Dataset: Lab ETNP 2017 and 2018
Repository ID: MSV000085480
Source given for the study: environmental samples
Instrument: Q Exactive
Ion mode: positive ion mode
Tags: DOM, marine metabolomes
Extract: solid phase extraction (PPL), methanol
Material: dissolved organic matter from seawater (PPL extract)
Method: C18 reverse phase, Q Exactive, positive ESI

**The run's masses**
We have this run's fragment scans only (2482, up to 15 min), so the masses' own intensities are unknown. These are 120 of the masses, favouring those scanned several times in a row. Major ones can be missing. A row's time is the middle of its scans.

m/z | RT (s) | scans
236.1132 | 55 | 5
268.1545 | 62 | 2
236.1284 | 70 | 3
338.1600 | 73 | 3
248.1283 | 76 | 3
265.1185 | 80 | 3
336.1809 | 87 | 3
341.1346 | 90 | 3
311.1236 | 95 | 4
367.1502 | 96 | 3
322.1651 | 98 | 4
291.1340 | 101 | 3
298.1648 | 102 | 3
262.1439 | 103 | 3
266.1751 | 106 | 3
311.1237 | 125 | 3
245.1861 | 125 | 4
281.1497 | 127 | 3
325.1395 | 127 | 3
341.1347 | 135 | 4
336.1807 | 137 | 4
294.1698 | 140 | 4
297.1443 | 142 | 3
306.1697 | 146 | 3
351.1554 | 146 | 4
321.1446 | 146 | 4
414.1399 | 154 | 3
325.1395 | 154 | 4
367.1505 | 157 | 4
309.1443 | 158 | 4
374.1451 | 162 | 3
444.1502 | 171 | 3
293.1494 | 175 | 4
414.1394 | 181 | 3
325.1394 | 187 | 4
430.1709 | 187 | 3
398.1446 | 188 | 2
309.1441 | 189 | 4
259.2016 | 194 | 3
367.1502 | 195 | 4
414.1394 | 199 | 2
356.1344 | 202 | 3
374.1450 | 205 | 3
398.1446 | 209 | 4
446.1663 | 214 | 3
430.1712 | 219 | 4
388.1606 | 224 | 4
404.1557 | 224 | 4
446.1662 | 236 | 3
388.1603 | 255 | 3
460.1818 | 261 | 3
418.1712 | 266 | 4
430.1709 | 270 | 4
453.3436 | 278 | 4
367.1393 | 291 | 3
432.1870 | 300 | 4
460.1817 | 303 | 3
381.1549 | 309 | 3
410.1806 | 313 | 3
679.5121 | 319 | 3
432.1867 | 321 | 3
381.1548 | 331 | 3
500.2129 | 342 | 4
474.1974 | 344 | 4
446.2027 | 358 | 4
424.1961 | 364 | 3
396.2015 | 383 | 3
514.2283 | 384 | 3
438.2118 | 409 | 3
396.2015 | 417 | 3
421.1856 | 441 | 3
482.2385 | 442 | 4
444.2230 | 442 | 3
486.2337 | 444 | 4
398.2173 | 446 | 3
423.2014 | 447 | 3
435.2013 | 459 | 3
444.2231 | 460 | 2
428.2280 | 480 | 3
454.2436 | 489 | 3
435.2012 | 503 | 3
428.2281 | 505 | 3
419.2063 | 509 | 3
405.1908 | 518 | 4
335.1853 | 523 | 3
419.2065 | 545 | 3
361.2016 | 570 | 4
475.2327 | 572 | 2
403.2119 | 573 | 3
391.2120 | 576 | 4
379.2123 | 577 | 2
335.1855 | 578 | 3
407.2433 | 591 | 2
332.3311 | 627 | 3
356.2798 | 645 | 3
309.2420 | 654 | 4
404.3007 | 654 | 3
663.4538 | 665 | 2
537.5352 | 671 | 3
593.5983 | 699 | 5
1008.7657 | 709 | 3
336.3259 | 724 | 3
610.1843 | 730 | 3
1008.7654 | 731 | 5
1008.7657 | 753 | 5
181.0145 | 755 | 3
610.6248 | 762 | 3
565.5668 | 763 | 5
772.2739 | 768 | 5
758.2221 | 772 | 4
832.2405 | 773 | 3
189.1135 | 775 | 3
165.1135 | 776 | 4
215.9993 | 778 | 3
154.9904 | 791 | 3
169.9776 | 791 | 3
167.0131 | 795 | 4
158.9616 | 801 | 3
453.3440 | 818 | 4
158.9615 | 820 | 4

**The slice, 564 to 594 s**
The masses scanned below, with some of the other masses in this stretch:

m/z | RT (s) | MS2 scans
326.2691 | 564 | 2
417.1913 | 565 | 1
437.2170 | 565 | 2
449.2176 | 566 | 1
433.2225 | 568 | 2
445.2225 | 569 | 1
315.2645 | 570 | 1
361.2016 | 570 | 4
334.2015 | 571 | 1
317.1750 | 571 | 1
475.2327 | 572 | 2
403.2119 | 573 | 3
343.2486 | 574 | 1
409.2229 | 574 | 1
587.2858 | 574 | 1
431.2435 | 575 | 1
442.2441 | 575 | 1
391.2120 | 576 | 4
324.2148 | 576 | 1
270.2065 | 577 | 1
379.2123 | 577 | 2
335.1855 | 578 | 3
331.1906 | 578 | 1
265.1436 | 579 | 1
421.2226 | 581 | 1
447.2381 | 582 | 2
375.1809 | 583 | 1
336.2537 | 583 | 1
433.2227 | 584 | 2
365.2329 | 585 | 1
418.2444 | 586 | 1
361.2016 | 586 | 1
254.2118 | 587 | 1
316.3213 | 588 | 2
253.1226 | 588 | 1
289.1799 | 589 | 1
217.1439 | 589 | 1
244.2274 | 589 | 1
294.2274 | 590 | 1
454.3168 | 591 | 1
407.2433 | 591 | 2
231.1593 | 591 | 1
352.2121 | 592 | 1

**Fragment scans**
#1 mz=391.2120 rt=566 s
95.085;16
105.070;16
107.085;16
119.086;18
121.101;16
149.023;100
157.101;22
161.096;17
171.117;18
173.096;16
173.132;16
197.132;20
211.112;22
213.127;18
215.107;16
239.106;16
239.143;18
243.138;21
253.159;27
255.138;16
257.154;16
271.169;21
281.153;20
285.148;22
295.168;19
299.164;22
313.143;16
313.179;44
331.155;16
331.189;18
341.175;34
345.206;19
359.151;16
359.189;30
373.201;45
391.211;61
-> Ion formula C22H31O6+; adduct and structure open.
Peak formulas, by exact mass: 95.085 = C7H11+; 105.070 = C8H9+; 107.085 = C8H11+; 119.086 = C9H11+; 121.101 = C9H13+; 149.023 = C8H5O3+; 157.101 = C12H13+; 161.096 = C11H13O+; 171.117 = C13H15+; 173.096 = C12H13O+; 173.132 = C13H17+; 197.132 = C15H17+; 211.112 = C15H15O+; 213.127 = C15H17O+; 215.107 = C14H15O2+; 239.143 = C17H19O+; 243.138 = C16H19O2+; 253.159 = C18H21O+; 255.138 = C17H19O2+; 257.154 = C17H21O2+; 271.169 = C18H23O2+; 281.153 = C19H21O2+; 285.148 = C18H21O3+; 295.168 = C20H23O2+; 299.164 = C19H23O3+; 313.143 = C19H21O4+; 313.179 = C20H25O3+; 331.155 = C19H23O5+; 331.189 = C20H27O4+; 341.175 = C21H25O4+; 345.206 = C21H29O4+; 373.201 = C22H29O5+; 391.211 = precursor

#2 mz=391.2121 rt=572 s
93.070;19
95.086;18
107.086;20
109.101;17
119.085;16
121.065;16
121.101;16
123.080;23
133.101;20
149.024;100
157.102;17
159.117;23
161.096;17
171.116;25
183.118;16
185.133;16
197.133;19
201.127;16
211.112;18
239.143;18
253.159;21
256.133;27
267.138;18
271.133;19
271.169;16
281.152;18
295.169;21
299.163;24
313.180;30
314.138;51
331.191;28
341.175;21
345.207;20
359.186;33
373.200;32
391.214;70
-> Neutral losses: CH4O to 359.186, CH2O2 to 345.207, C2H4O2 to 331.191. Fragments with one fitting formula: 171.116 C13H15+, 159.117 C12H15+, 157.102 C12H13+, 133.101 C10H13+, 123.080 C8H11O+, 121.101 C9H13+, 121.065 C8H9O+, 119.085 C9H11+, 109.101 C8H13+, 107.086 C8H11+, 95.086 C7H11+, 93.070 C7H9+.

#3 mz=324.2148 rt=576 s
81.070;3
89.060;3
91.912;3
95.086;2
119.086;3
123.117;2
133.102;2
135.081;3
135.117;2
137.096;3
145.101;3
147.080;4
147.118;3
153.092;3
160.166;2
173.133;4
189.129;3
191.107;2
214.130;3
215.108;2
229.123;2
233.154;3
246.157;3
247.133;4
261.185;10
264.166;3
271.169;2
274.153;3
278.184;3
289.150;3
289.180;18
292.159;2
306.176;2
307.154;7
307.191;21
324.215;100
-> Ion formula C16H31NNaO4+; adduct and structure open. This ion alone may not settle the call.

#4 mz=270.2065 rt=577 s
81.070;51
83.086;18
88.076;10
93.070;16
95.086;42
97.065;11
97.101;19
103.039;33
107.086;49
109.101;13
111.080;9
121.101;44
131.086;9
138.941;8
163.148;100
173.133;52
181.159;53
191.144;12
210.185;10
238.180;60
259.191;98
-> Ion formula C15H28NO3+; adduct and structure open.
Peak formulas, by exact mass: 81.070 = C6H9+; 83.086 = C6H11+; 88.076 = C4H10NO+; 93.070 = C7H9+; 95.086 = C7H11+; 97.065 = C6H9O+; 97.101 = C7H13+; 103.039 = C4H7O3+; 107.086 = C8H11+; 109.101 = C8H13+; 111.080 = C7H11O+; 121.101 = C9H13+; 131.086 = C10H11+; 163.148 = C12H19+; 173.133 = C13H17+; 181.159 = C12H21O+; 191.144 = C13H19O+; 210.185 = C13H24NO+; 238.180 = C14H24NO2+

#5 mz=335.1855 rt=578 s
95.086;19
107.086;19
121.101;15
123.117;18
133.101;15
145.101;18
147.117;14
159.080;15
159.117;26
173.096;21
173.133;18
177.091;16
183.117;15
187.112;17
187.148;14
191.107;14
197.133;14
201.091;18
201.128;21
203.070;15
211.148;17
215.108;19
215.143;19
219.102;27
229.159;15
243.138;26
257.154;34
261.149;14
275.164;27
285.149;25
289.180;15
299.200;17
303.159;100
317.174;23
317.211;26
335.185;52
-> Ion formula C19H27O5+; adduct and structure open.
Peak formulas, by exact mass: 95.086 = C7H11+; 107.086 = C8H11+; 121.101 = C9H13+; 123.117 = C9H15+; 133.101 = C10H13+; 145.101 = C11H13+; 147.117 = C11H15+; 159.080 = C11H11O+; 159.117 = C12H15+; 173.096 = C12H13O+; 173.133 = C13H17+; 177.091 = C11H13O2+; 183.117 = C14H15+; 187.112 = C13H15O+; 187.148 = C14H19+; 191.107 = C12H15O2+; 197.133 = C15H17+; 201.091 = C13H13O2+; 201.128 = C14H17O+; 203.070 = C12H11O3+; 211.148 = C16H19+; 215.108 = C14H15O2+; 215.143 = C15H19O+; 219.102 = C13H15O3+; 229.159 = C16H21O+; 243.138 = C16H19O2+; 257.154 = C17H21O2+; 261.149 = C16H21O3+; 275.164 = C17H23O3+; 285.149 = C18H21O3+; 289.180 = C18H25O3+; 303.159 = C18H23O4+; 317.174 = C19H25O4+; 335.185 = precursor

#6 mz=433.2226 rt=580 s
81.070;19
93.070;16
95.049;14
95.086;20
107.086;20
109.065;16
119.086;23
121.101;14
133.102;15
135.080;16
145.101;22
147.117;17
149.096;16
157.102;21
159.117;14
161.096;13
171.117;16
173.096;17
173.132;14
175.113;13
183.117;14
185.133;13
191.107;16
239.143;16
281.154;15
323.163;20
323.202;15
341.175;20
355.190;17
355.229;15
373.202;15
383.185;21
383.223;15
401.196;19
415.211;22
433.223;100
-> Ion formula C24H33O7+; adduct and structure open.
Peak formulas, by exact mass: 81.070 = C6H9+; 93.070 = C7H9+; 95.049 = C6H7O+; 95.086 = C7H11+; 107.086 = C8H11+; 109.065 = C7H9O+; 119.086 = C9H11+; 121.101 = C9H13+; 133.102 = C10H13+; 135.080 = C9H11O+; 145.101 = C11H13+; 147.117 = C11H15+; 149.096 = C10H13O+; 157.102 = C12H13+; 159.117 = C12H15+; 161.096 = C11H13O+; 171.117 = C13H15+; 173.096 = C12H13O+; 173.132 = C13H17+; 183.117 = C14H15+; 185.133 = C14H17+; 191.107 = C12H15O2+; 239.143 = C17H19O+; 281.154 = C19H21O2+; 323.163 = C21H23O3+; 323.202 = C22H27O2+; 341.175 = C21H25O4+; 355.190 = C22H27O4+; 373.202 = C22H29O5+; 383.185 = C23H27O5+; 401.196 = C23H29O6+; 415.211 = C24H31O6+; 433.223 = precursor

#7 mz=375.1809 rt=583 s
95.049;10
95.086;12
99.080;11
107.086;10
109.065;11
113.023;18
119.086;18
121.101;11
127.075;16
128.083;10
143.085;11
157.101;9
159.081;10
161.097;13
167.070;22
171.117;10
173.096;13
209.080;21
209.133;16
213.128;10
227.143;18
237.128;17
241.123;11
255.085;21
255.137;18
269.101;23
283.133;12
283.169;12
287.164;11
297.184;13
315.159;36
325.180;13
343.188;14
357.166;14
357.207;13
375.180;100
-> Ion formula C21H27O6+; adduct and structure open.
Peak formulas, by exact mass: 95.049 = C6H7O+; 95.086 = C7H11+; 99.080 = C6H11O+; 107.086 = C8H11+; 109.065 = C7H9O+; 113.023 = C5H5O3+; 119.086 = C9H11+; 121.101 = C9H13+; 127.075 = C7H11O2+; 143.085 = C11H11+; 157.101 = C12H13+; 159.081 = C11H11O+; 161.097 = C11H13O+; 167.070 = C9H11O3+; 171.117 = C13H15+; 173.096 = C12H13O+; 209.080 = C11H13O4+; 209.133 = C16H17+; 213.128 = C15H17O+; 227.143 = C16H19O+; 237.128 = C17H17O+; 241.123 = C16H17O2+; 255.137 = C17H19O2+; 269.101 = C13H17O6+; 283.133 = C18H19O3+; 283.169 = C19H23O2+; 287.164 = C18H23O3+; 297.184 = C20H25O2+; 315.159 = C19H23O4+; 375.180 = precursor

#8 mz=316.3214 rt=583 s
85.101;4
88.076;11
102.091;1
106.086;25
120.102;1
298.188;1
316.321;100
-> Ion formula C19H42NO2+; adduct and structure open.
Peak formulas, by exact mass: 85.101 = C6H13+; 316.321 = precursor

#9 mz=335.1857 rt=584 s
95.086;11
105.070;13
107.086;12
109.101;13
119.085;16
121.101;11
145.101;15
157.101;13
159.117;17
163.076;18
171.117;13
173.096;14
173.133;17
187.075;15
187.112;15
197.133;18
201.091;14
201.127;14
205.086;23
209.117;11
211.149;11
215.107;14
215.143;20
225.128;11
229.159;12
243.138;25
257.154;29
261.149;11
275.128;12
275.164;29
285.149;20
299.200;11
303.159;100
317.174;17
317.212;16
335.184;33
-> Ion formula C19H27O5+; adduct and structure open.
Peak formulas, by exact mass: 95.086 = C7H11+; 105.070 = C8H9+; 107.086 = C8H11+; 109.101 = C8H13+; 119.085 = C9H11+; 121.101 = C9H13+; 145.101 = C11H13+; 157.101 = C12H13+; 159.117 = C12H15+; 163.076 = C10H11O2+; 171.117 = C13H15+; 173.096 = C12H13O+; 173.133 = C13H17+; 187.075 = C12H11O2+; 187.112 = C13H15O+; 197.133 = C15H17+; 201.091 = C13H13O2+; 201.127 = C14H17O+; 205.086 = C12H13O3+; 209.117 = C12H17O3+; 211.149 = C16H19+; 215.107 = C14H15O2+; 215.143 = C15H19O+; 225.128 = C16H17O+; 229.159 = C16H21O+; 243.138 = C16H19O2+; 257.154 = C17H21O2+; 261.149 = C16H21O3+; 275.128 = C16H19O4+; 275.164 = C17H23O3+; 285.149 = C18H21O3+; 303.159 = C18H23O4+; 317.174 = C19H25O4+; 335.184 = precursor

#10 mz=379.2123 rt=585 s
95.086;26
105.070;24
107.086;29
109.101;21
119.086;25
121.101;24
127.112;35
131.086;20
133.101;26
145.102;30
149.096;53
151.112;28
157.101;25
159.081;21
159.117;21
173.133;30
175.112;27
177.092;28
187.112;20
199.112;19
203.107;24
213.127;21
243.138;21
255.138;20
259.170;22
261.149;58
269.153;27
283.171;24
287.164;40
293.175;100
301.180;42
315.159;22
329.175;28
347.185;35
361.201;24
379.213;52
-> C21H31O6+; most likely C21H30O6 as [M+H]+. No structure assigned.
Peak formulas, by exact mass: 95.086 = C7H11+; 105.070 = C8H9+; 107.086 = C8H11+; 109.101 = C8H13+; 119.086 = C9H11+; 121.101 = C9H13+; 127.112 = C8H15O+; 131.086 = C10H11+; 133.101 = C10H13+; 145.102 = C11H13+; 149.096 = C10H13O+; 151.112 = C10H15O+; 157.101 = C12H13+; 159.081 = C11H11O+; 159.117 = C12H15+; 173.133 = C13H17+; 175.112 = C12H15O+; 177.092 = C11H13O2+; 187.112 = C13H15O+; 199.112 = C14H15O+; 203.107 = C13H15O2+; 213.127 = C15H17O+; 243.138 = C16H19O2+; 259.170 = C17H23O2+; 261.149 = C16H21O3+; 269.153 = C18H21O2+; 287.164 = C18H23O3+; 293.175 = C17H25O4+; 301.180 = C19H25O3+; 315.159 = C19H23O4+; 329.175 = C20H25O4+; 347.185 = C20H27O5+; 361.201 = C21H29O5+; 379.213 = precursor

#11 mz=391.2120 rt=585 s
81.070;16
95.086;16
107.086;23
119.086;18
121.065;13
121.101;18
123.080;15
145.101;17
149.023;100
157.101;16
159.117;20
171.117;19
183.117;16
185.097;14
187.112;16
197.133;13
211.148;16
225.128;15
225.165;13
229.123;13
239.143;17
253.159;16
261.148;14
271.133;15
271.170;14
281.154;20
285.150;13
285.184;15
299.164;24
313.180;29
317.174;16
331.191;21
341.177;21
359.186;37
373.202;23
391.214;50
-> Ion formula C22H31O6+; adduct and structure open.
Peak formulas, by exact mass: 81.070 = C6H9+; 95.086 = C7H11+; 107.086 = C8H11+; 119.086 = C9H11+; 121.065 = C8H9O+; 121.101 = C9H13+; 123.080 = C8H11O+; 145.101 = C11H13+; 149.023 = C8H5O3+; 157.101 = C12H13+; 159.117 = C12H15+; 171.117 = C13H15+; 183.117 = C14H15+; 185.097 = C13H13O+; 187.112 = C13H15O+; 197.133 = C15H17+; 211.148 = C16H19+; 225.128 = C16H17O+; 225.165 = C17H21+; 229.123 = C15H17O2+; 239.143 = C17H19O+; 253.159 = C18H21O+; 261.148 = C16H21O3+; 271.133 = C17H19O3+; 271.170 = C18H23O2+; 281.154 = C19H21O2+; 285.184 = C19H25O2+; 299.164 = C19H23O3+; 313.180 = C20H25O3+; 317.174 = C19H25O4+; 331.191 = C20H27O4+; 359.186 = C21H27O5+; 373.202 = C22H29O5+; 391.214 = precursor

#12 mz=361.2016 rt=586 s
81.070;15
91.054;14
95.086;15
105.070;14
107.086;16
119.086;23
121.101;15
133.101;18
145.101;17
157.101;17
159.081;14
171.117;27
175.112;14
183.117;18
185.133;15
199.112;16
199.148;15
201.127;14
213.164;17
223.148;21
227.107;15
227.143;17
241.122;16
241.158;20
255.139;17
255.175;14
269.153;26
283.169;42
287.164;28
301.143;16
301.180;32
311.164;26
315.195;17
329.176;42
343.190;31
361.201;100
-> Ion formula C21H29O5+; adduct and structure open.
Peak formulas, by exact mass: 81.070 = C6H9+; 91.054 = C7H7+; 95.086 = C7H11+; 105.070 = C8H9+; 107.086 = C8H11+; 119.086 = C9H11+; 121.101 = C9H13+; 133.101 = C10H13+; 145.101 = C11H13+; 157.101 = C12H13+; 159.081 = C11H11O+; 171.117 = C13H15+; 175.112 = C12H15O+; 183.117 = C14H15+; 185.133 = C14H17+; 199.112 = C14H15O+; 199.148 = C15H19+; 201.127 = C14H17O+; 213.164 = C16H21+; 223.148 = C17H19+; 227.107 = C15H15O2+; 227.143 = C16H19O+; 241.122 = C16H17O2+; 241.158 = C17H21O+; 255.139 = C17H19O2+; 255.175 = C18H23O+; 269.153 = C18H21O2+; 283.169 = C19H23O2+; 287.164 = C18H23O3+; 301.143 = C18H21O4+; 301.180 = C19H25O3+; 311.164 = C20H23O3+; 315.195 = C20H27O3+; 343.190 = C21H27O4+; 361.201 = precursor

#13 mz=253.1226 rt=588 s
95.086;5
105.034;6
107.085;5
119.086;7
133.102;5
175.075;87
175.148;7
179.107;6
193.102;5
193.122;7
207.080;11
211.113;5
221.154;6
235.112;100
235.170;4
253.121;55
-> C17H17O2+; most likely C17H16O2 as [M+H]+. No structure assigned.
Peak formulas, by exact mass: 95.086 = C7H11+; 105.034 = C7H5O+; 107.085 = C8H11+; 119.086 = C9H11+; 133.102 = C10H13+; 175.075 = C11H11O2+; 193.102 = C15H13+; 207.080 = C15H11O+; 211.113 = C15H15O+; 235.112 = C17H15O+; 253.121 = precursor

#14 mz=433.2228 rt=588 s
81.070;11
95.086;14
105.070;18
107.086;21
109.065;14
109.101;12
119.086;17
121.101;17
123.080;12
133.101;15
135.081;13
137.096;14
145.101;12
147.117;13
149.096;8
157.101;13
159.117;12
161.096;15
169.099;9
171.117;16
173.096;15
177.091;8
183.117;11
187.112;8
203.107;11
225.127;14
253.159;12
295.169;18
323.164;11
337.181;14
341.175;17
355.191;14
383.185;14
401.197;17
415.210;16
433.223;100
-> C24H33O7+; most likely C24H32O7 as [M+H]+. No structure assigned.
Peak formulas, by exact mass: 81.070 = C6H9+; 95.086 = C7H11+; 105.070 = C8H9+; 107.086 = C8H11+; 109.065 = C7H9O+; 109.101 = C8H13+; 119.086 = C9H11+; 121.101 = C9H13+; 123.080 = C8H11O+; 133.101 = C10H13+; 135.081 = C9H11O+; 137.096 = C9H13O+; 145.101 = C11H13+; 147.117 = C11H15+; 149.096 = C10H13O+; 157.101 = C12H13+; 159.117 = C12H15+; 161.096 = C11H13O+; 171.117 = C13H15+; 173.096 = C12H13O+; 177.091 = C11H13O2+; 183.117 = C14H15+; 187.112 = C13H15O+; 203.107 = C13H15O2+; 225.127 = C16H17O+; 253.159 = C18H21O+; 295.169 = C20H23O2+; 323.164 = C21H23O3+; 337.181 = C22H25O3+; 341.175 = C21H25O4+; 355.191 = C22H27O4+; 383.185 = C23H27O5+; 401.197 = C23H29O6+; 415.210 = C24H31O6+; 433.223 = precursor

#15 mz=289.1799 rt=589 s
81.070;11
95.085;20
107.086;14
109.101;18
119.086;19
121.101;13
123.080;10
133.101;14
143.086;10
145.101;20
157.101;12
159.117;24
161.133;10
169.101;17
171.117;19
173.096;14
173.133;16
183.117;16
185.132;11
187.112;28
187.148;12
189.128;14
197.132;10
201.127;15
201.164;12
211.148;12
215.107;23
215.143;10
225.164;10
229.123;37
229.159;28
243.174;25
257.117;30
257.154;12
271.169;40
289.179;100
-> Ion formula C18H25O3+; adduct and structure open.
Peak formulas, by exact mass: 81.070 = C6H9+; 95.085 = C7H11+; 107.086 = C8H11+; 109.101 = C8H13+; 119.086 = C9H11+; 121.101 = C9H13+; 123.080 = C8H11O+; 133.101 = C10H13+; 143.086 = C11H11+; 145.101 = C11H13+; 157.101 = C12H13+; 159.117 = C12H15+; 161.133 = C12H17+; 169.101 = C13H13+; 171.117 = C13H15+; 173.096 = C12H13O+; 173.133 = C13H17+; 183.117 = C14H15+; 185.132 = C14H17+; 187.112 = C13H15O+; 187.148 = C14H19+; 189.128 = C13H17O+; 197.132 = C15H17+; 201.127 = C14H17O+; 201.164 = C15H21+; 211.148 = C16H19+; 215.107 = C14H15O2+; 215.143 = C15H19O+; 225.164 = C17H21+; 229.123 = C15H17O2+; 229.159 = C16H21O+; 243.174 = C17H23O+; 257.154 = C17H21O2+; 271.169 = C18H23O2+; 289.179 = precursor

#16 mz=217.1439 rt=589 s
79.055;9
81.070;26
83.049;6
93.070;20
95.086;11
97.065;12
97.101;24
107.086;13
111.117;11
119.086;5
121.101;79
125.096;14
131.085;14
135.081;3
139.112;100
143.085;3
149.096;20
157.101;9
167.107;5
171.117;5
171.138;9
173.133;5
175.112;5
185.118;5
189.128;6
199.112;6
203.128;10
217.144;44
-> Formula C11H20O4, ion [M+H]+. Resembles 10-Methoxy-10-oxodecanoic acid (COC(=O)CCCCCCCCC(=O)O) but not peak for peak; possibly an isomer. Lipid shorthand: FA 10:1;O2 methyl ester.
Peak formulas, by exact mass: 79.055 = C6H7+; 81.070 = C6H9+; 83.049 = C5H7O+; 93.070 = C7H9+; 95.086 = C7H11+; 97.065 = C6H9O+; 97.101 = C7H13+; 107.086 = C8H11+; 111.117 = C8H15+; 119.086 = C9H11+; 121.101 = C9H13+; 131.085 = C10H11+; 139.112 = C9H15O+; 149.096 = C10H13O+; 167.107 = C10H15O2+; 171.138 = C10H19O2+; 185.118 = C10H17O3+; 203.128 = C10H19O4+; 217.144 = precursor

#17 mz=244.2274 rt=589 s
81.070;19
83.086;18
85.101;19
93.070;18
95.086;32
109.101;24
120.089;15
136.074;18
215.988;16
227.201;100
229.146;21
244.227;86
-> Ion formula C14H30NO2+; adduct and structure open.
Peak formulas, by exact mass: 81.070 = C6H9+; 83.086 = C6H11+; 85.101 = C6H13+; 93.070 = C7H9+; 95.086 = C7H11+; 109.101 = C8H13+; 227.201 = C14H27O2+; 244.227 = precursor

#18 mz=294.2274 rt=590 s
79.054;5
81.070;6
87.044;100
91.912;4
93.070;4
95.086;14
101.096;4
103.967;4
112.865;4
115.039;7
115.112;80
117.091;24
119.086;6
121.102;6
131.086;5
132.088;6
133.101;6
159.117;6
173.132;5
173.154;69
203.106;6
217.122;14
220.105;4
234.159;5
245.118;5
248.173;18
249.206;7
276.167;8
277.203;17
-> C14H32NO5+; most likely C14H28O5 as [M+NH4]+. No structure assigned.
Peak formulas, by exact mass: 79.054 = C6H7+; 81.070 = C6H9+; 87.044 = C4H7O2+; 93.070 = C7H9+; 95.086 = C7H11+; 101.096 = C6H13O+; 115.039 = C5H7O3+; 115.112 = C7H15O+; 117.091 = C6H13O2+; 119.086 = C9H11+; 121.102 = C9H13+; 131.086 = C10H11+; 133.101 = C10H13+; 159.117 = C12H15+; 173.154 = C10H21O2+; 249.206 = C13H29O4+
Chance of each structure for C14H28O5 [M+NH4]+: 2-[2-(2-butoxypropoxy)propoxy]propyl formate, CCCCOC(C)COC(C)COC(C)COC=O, p=9%; CCCCOCC(C)OCC(C)OCC(C)OC=O (in silico), p=7%; CCCCOCCCOCCCOCCCOC=O (in silico), p=3%; 2-[2-(2-butan-2-yloxypropoxy)propoxy]propyl formate, CCC(C)OC(C)COC(C)COC(C)COC=O, p=3%; something else, p=78%

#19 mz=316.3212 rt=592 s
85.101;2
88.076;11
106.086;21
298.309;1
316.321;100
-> Ion formula C19H42NO2+; adduct and structure open.
Peak formulas, by exact mass: 85.101 = C6H13+; 316.321 = precursor

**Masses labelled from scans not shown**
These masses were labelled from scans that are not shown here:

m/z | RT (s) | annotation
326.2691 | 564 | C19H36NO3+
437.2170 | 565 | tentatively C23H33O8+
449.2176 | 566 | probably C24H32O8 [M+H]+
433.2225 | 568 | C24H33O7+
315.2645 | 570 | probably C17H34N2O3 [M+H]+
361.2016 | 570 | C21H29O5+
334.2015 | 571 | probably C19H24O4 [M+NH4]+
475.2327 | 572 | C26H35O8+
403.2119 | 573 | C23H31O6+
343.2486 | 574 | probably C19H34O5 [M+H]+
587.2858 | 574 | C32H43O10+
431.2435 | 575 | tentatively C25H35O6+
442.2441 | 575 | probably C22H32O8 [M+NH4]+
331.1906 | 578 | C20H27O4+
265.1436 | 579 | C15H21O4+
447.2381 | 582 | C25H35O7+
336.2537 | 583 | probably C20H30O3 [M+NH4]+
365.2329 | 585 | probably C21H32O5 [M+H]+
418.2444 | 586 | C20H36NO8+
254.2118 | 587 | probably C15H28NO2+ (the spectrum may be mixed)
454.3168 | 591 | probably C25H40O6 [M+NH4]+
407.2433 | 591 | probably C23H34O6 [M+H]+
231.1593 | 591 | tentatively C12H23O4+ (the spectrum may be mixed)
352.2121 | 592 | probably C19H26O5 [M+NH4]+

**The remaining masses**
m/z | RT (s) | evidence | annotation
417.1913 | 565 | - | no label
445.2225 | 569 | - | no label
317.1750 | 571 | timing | probably [M+H]+ of the molecule that gives 334.2015 (C19H24O4)
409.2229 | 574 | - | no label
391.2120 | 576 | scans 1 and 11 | C22H31O6+
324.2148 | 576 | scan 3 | probably C16H31NNaO4+
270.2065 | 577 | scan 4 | C15H28NO3+
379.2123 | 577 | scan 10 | probably C21H30O6 [M+H]+
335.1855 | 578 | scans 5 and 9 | C19H27O5+
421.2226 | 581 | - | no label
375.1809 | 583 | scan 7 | C21H27O6+
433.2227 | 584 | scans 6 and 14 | probably C24H32O7 [M+H]+
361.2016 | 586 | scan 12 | C21H29O5+
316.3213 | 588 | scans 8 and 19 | C19H42NO2+
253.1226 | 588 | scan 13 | probably C17H16O2 [M+H]+
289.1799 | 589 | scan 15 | C18H25O3+
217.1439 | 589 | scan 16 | tentatively 10-Methoxy-10-oxodecanoic acid or an isomer, C11H20O4 [M+H]+, usually a lab contaminant
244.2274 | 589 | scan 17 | C14H30NO2+
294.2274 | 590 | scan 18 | probably C14H28O5 [M+NH4]+

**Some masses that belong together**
- At 571 s, 2 masses probably come from one molecule, C19H24O4: 334.2015 [M+NH4]+ and 317.1750 [M+H]+.